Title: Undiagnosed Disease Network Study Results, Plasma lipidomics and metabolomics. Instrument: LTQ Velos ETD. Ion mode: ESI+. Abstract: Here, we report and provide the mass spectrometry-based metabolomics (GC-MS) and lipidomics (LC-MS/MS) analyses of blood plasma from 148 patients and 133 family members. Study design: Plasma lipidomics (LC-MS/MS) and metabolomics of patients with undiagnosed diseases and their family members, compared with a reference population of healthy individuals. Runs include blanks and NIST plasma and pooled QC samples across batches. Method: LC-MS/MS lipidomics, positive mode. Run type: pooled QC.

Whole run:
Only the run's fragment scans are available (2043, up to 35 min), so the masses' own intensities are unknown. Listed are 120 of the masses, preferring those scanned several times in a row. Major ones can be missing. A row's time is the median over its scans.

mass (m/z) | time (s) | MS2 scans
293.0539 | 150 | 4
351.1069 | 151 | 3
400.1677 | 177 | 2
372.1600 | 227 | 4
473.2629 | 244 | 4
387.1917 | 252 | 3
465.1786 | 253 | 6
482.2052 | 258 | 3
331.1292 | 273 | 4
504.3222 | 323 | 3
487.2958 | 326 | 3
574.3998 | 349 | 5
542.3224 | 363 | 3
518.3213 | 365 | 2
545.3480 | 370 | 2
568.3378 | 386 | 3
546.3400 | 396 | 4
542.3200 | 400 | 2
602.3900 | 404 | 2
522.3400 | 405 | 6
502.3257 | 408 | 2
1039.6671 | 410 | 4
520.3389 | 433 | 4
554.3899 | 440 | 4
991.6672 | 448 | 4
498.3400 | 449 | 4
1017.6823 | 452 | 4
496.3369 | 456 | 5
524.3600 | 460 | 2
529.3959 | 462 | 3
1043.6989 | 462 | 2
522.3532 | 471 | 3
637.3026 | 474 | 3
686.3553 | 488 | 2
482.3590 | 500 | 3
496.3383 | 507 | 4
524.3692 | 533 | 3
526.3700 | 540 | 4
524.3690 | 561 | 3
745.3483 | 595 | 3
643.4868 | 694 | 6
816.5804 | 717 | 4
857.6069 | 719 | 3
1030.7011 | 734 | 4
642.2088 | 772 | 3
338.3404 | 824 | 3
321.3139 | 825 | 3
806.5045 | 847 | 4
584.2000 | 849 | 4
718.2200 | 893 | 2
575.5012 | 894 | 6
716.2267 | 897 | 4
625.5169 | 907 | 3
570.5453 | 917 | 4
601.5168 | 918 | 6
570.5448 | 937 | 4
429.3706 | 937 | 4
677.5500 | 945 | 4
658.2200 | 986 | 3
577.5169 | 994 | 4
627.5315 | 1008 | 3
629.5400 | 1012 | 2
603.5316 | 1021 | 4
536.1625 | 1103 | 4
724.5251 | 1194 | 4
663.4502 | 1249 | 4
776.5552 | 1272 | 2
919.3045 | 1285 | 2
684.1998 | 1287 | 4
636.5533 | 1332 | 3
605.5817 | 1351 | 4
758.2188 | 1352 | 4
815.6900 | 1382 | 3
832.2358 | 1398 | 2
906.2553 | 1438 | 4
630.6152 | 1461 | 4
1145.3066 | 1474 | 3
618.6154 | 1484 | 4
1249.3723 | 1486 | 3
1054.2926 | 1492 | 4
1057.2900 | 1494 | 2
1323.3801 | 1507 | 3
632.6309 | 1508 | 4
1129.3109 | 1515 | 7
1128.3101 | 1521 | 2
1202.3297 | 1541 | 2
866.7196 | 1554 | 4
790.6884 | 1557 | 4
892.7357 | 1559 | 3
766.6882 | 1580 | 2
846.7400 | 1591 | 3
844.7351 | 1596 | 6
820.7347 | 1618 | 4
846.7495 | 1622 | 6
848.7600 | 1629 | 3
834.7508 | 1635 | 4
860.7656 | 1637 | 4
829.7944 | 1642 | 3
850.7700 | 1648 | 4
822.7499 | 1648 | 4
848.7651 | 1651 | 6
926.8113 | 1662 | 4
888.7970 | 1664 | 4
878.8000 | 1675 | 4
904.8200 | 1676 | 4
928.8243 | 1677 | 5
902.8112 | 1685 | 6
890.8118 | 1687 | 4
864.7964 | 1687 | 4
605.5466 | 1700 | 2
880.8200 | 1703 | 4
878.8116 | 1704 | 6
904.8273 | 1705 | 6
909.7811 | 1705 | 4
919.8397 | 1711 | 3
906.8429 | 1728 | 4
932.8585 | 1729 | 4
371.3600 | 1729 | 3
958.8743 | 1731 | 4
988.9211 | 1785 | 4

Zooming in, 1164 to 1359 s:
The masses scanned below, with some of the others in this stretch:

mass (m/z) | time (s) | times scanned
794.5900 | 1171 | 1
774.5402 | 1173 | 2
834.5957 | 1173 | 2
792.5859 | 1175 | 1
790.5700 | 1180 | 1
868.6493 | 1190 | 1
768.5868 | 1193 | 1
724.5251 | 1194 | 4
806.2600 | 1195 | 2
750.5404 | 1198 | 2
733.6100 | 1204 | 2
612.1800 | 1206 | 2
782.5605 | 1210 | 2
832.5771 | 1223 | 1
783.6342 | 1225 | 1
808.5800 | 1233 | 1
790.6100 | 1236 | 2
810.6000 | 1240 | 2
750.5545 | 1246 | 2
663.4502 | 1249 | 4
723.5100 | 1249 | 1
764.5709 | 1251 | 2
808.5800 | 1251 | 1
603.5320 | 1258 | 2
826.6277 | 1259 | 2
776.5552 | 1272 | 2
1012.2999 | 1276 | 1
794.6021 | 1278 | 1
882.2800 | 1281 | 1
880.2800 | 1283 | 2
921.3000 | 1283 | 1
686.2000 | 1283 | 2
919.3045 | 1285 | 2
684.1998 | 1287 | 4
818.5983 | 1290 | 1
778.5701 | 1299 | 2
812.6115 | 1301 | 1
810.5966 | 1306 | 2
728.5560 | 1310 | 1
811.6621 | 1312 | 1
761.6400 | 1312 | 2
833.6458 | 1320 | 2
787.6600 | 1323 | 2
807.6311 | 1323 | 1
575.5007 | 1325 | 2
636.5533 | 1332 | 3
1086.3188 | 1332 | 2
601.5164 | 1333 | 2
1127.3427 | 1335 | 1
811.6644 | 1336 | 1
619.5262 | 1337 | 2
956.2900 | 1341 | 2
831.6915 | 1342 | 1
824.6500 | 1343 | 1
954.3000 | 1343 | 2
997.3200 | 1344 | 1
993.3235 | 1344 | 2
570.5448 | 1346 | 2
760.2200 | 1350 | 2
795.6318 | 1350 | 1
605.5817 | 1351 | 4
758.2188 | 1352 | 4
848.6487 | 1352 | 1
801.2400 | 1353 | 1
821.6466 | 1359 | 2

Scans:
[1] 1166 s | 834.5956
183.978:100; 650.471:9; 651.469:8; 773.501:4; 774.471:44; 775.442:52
Best ion formula, uncertain: C48H85NO8P+.
Fragment ions: m/z 650.471 C34H69NO8P+ (C14H16 lost)

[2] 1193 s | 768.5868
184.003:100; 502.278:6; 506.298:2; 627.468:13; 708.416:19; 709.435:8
A weak lead: PC 36:2, C44H84NO8P, [M+H-H2O]+.

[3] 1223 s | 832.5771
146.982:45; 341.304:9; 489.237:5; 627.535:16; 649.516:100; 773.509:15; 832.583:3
A weak lead: PC 38:4, C46H84NO8P, [M+Na]+.
Fragment ions: m/z 146.982 C2H5NaO4P+; m/z 341.304 C21H41O3+; m/z 489.237 C25H39NaO6P+; m/z 627.535 C41H71O4+; m/z 773.509 C43H75NaO8P+ (C3H9N lost); m/z 832.583 C46H84NNaO8P+ precursor

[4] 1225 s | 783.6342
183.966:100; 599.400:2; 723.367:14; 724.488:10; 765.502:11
Best ion formula, uncertain: C45H88N2O6P+. This scan alone may not settle the call.

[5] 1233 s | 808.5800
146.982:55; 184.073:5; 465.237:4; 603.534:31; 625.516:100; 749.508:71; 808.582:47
Best ion formula, uncertain: C44H84NNaO8P+. Likely class: Glycerophospholipids.
Fragment ions: m/z 146.982 C2H5NaO4P+; m/z 603.534 C39H71O4+; m/z 749.508 C41H75NaO8P+ (C3H9N lost); m/z 808.582 C44H84NNaO8P+ precursor

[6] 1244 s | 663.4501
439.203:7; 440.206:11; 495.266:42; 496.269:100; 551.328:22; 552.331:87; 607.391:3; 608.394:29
[M+H]+ of C42H63O4P, probably Tris(2,4-di-tert-butylphenyl)phosphate, CC(C)(C)c1ccc(OP(=O)(Oc2ccc(C(C)(C)C)cc2C(C)(C)C)Oc2ccc(C(C)(C)C)cc2C(C)(C)C)c(C(C)(C)C)c1.

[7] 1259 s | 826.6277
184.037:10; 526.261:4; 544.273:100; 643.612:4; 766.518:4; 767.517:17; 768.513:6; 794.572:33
Ion formula C47H89NO8P+; adduct and structure open. This scan alone may not settle the call. Much of the strong signal is not assigned to this ion.

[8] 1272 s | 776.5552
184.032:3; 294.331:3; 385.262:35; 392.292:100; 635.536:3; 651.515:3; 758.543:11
Best ion formula, uncertain: C45H79NO7P+. This scan alone may not settle the call.
Fragment ions: m/z 385.262 C24H35NO3+•; m/z 758.543 C45H77NO6P+ (H2O lost)

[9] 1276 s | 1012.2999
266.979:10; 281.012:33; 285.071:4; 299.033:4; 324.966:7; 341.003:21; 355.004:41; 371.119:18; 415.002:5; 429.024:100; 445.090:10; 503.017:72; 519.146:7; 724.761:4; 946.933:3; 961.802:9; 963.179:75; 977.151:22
Likely siloxane background ion. This scan alone may not settle the call.

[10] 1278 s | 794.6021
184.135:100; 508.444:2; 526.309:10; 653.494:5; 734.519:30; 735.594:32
Best ion formula, uncertain: C46H85NO7P+. Much of the strong signal is not assigned to this ion.

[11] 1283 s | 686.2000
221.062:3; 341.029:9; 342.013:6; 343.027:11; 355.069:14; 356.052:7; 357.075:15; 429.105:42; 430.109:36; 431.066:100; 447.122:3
Likely siloxane background ion. This scan alone may not settle the call.

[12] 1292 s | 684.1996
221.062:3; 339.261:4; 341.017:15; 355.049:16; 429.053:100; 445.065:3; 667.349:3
Likely siloxane background ion. This scan alone may not settle the call.

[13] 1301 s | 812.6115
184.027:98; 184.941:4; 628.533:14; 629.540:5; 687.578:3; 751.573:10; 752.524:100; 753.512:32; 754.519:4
Best ion formula, uncertain: C46H87NO8P+. Another ion of the same compound would help confirm this. Much of the strong signal is not assigned to this ion.

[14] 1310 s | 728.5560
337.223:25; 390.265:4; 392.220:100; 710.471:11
Best ion formula, uncertain: C41H79NO7P+.

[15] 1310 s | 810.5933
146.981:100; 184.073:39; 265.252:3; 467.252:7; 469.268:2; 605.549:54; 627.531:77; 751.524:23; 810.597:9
Ion formula C44H86NNaO8P+; adduct and structure open. This scan alone may not settle the call.
Fragment ions: m/z 146.981 C2H5NaO4P+; m/z 467.252 C23H41NaO6P+; m/z 751.524 C41H77NaO8P+ (C3H9N lost); m/z 810.597 C44H86NNaO8P+ precursor

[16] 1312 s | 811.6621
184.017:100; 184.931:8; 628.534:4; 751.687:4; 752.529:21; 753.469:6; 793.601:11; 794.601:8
Ion formula C47H92N2O6P+; adduct and structure open. This scan alone may not settle the call.

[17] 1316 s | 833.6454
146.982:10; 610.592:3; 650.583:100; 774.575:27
Probably SM 42:3;O2, C47H91N2O6P, as [M+Na]+.
Fragment ions: m/z 146.982 C2H5NaO4P+; m/z 774.575 C44H82NNaO6P+ (C3H9N lost)

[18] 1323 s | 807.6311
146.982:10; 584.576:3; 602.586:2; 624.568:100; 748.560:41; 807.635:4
A weak lead: SM 40:2;O2, C45H89N2O6P, [M+Na]+.
Fragment ions: m/z 146.982 C2H5NaO4P+; m/z 748.560 C42H80NNaO6P+ (C3H9N lost); m/z 807.635 C45H89N2NaO6P+ precursor

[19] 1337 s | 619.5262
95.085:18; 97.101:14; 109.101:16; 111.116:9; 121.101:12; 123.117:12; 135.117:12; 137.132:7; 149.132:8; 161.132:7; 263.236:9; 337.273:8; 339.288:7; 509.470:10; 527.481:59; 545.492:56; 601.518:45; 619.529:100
C39H71O5+; most likely C39H70O5 as [M+H]+. No structure assigned.
Fragment ions: m/z 95.085 C7H11+; m/z 97.101 C7H13+; m/z 109.101 C8H13+; m/z 111.116 C8H15+; m/z 121.101 C9H13+; m/z 123.117 C9H15+; m/z 135.117 C10H15+; m/z 137.132 C10H17+; m/z 149.132 C11H17+; m/z 161.132 C12H17+; m/z 263.236 C18H31O+; m/z 337.273 C21H37O3+; m/z 339.288 C21H39O3+; m/z 509.470 C36H61O+; m/z 527.481 C36H63O2+ (C3H8O3 lost); m/z 545.492 C36H65O3+ (C3H6O2 lost); m/z 601.518 C39H69O4+ (H2O lost); m/z 619.529 C39H71O5+ precursor

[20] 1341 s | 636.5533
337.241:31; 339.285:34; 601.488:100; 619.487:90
Best ion formula, uncertain: C39H74NO5+. This scan alone may not settle the call. Much of the strong signal is not assigned to this ion.

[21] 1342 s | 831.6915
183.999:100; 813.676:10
Best ion formula, uncertain: C47H96N2O7P+. This scan alone may not settle the call.

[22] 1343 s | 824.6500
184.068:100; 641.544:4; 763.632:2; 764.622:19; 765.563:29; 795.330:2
Ion formula C48H91NO7P+; adduct and structure open. Much of the strong signal is not assigned to this ion.

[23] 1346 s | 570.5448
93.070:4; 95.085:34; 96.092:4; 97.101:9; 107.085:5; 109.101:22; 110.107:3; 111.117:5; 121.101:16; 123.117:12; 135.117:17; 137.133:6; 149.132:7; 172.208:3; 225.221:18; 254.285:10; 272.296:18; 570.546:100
Low-mass fragments fit 149.132 C11H17+, 137.133 C10H17+, 135.117 C10H15+, 123.117 C9H15+, 121.101 C9H13+, 111.117 C8H15+, 109.101 C8H13+, 107.085 C8H11+, 97.101 C7H13+, 95.085 C7H11+, 93.070 C7H9+. Formula: undetermined. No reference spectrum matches.

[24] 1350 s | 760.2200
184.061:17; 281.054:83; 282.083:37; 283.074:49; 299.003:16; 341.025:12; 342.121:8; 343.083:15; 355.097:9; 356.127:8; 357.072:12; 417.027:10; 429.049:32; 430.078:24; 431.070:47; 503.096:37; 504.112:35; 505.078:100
Likely siloxane background ion. This scan alone may not settle the call.

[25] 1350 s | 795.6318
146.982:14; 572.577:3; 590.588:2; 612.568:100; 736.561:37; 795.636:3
C44H89N2NaO6P+; most likely C44H89N2O6P as [M+Na]+. No structure assigned. Likely class: Sphingolipids.
Fragment ions: m/z 146.982 C2H5NaO4P+; m/z 736.561 C41H80NNaO6P+ (C3H9N lost); m/z 795.636 C44H89N2NaO6P+ precursor

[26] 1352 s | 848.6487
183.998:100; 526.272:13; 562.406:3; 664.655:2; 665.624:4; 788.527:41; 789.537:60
Best ion formula, uncertain: C50H91NO7P+. This scan alone may not settle the call. Much of the strong signal is not assigned to this ion.

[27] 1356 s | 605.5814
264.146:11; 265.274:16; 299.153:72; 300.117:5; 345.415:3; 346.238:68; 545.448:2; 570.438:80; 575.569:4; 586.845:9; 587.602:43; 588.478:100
Likely inorganic or metal-containing ion. This scan alone may not settle the call.

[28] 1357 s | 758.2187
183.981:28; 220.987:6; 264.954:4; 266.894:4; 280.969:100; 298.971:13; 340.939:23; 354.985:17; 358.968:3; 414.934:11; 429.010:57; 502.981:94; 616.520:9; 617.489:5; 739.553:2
Likely siloxane background ion. This scan alone may not settle the call.

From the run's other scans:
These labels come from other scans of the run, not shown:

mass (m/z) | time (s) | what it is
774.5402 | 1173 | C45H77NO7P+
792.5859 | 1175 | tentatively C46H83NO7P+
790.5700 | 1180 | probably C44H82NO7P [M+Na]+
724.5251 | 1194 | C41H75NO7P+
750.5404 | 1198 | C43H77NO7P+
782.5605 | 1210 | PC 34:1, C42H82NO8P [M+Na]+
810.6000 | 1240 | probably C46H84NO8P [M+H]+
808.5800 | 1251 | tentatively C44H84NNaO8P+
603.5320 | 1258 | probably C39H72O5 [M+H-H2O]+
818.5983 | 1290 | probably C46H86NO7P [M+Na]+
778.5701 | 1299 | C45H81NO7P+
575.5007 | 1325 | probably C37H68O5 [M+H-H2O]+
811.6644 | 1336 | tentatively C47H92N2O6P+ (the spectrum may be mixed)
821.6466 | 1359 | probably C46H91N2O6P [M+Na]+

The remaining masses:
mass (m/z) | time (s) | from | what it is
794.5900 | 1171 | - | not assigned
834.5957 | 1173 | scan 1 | tentatively C48H85NO8P+
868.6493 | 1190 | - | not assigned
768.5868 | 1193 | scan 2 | tentatively PC 36:2, C44H84NO8P [M+H-H2O]+
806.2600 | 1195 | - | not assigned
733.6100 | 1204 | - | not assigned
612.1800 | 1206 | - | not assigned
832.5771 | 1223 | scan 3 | tentatively PC 38:4, C46H84NO8P [M+Na]+
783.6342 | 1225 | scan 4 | tentatively C45H88N2O6P+
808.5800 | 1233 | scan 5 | tentatively C44H84NNaO8P+
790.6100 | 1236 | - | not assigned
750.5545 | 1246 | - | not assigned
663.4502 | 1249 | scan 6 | likely Tris(2,4-di-tert-butylphenyl)phosphate, C42H63O4P [M+H]+, usually a lab contaminant
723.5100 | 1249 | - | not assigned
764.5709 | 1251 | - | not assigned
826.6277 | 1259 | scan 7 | probably C47H89NO8P+ (the spectrum may be mixed)
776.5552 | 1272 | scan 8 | tentatively C45H79NO7P+
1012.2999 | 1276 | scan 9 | probably a siloxane background ion
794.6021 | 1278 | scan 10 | tentatively C46H85NO7P+ (the spectrum may be mixed)
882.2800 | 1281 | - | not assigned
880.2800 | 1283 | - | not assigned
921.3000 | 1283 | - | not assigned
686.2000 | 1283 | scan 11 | probably a siloxane background ion
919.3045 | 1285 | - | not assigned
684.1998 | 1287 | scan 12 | probably a siloxane background ion
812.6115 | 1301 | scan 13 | tentatively C46H87NO8P+ (the spectrum may be mixed)
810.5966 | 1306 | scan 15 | probably C44H86NNaO8P+
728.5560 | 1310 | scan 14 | tentatively C41H79NO7P+
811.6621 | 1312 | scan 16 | probably C47H92N2O6P+
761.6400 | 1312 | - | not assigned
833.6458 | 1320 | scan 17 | likely SM 42:3;O2, C47H91N2O6P [M+Na]+
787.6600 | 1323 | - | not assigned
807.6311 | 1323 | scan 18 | tentatively SM 40:2;O2, C45H89N2O6P [M+Na]+
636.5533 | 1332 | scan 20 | tentatively C39H74NO5+ (the spectrum may be mixed)
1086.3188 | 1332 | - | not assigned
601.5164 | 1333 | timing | probably [M+H-H2O]+ of the molecule that gives 619.5262 (C39H70O5)
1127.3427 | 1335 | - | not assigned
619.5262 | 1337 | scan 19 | probably C39H70O5 [M+H]+
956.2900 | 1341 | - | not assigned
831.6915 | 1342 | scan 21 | tentatively C47H96N2O7P+
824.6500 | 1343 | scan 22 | probably C48H91NO7P+ (the spectrum may be mixed)
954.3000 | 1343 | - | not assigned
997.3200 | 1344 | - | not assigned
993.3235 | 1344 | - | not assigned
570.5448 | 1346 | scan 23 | not assigned
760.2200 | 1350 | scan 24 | probably a siloxane background ion
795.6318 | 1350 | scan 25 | probably C44H89N2O6P [M+Na]+
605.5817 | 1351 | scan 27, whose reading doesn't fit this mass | not assigned
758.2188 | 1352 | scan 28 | probably a siloxane background ion
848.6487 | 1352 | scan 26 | tentatively C50H91NO7P+ (the spectrum may be mixed)
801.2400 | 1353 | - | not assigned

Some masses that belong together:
- At 1337 s, 2 masses probably come from one molecule, C39H70O5: 619.5262 [M+H]+ and 601.5164 [M+H-H2O]+.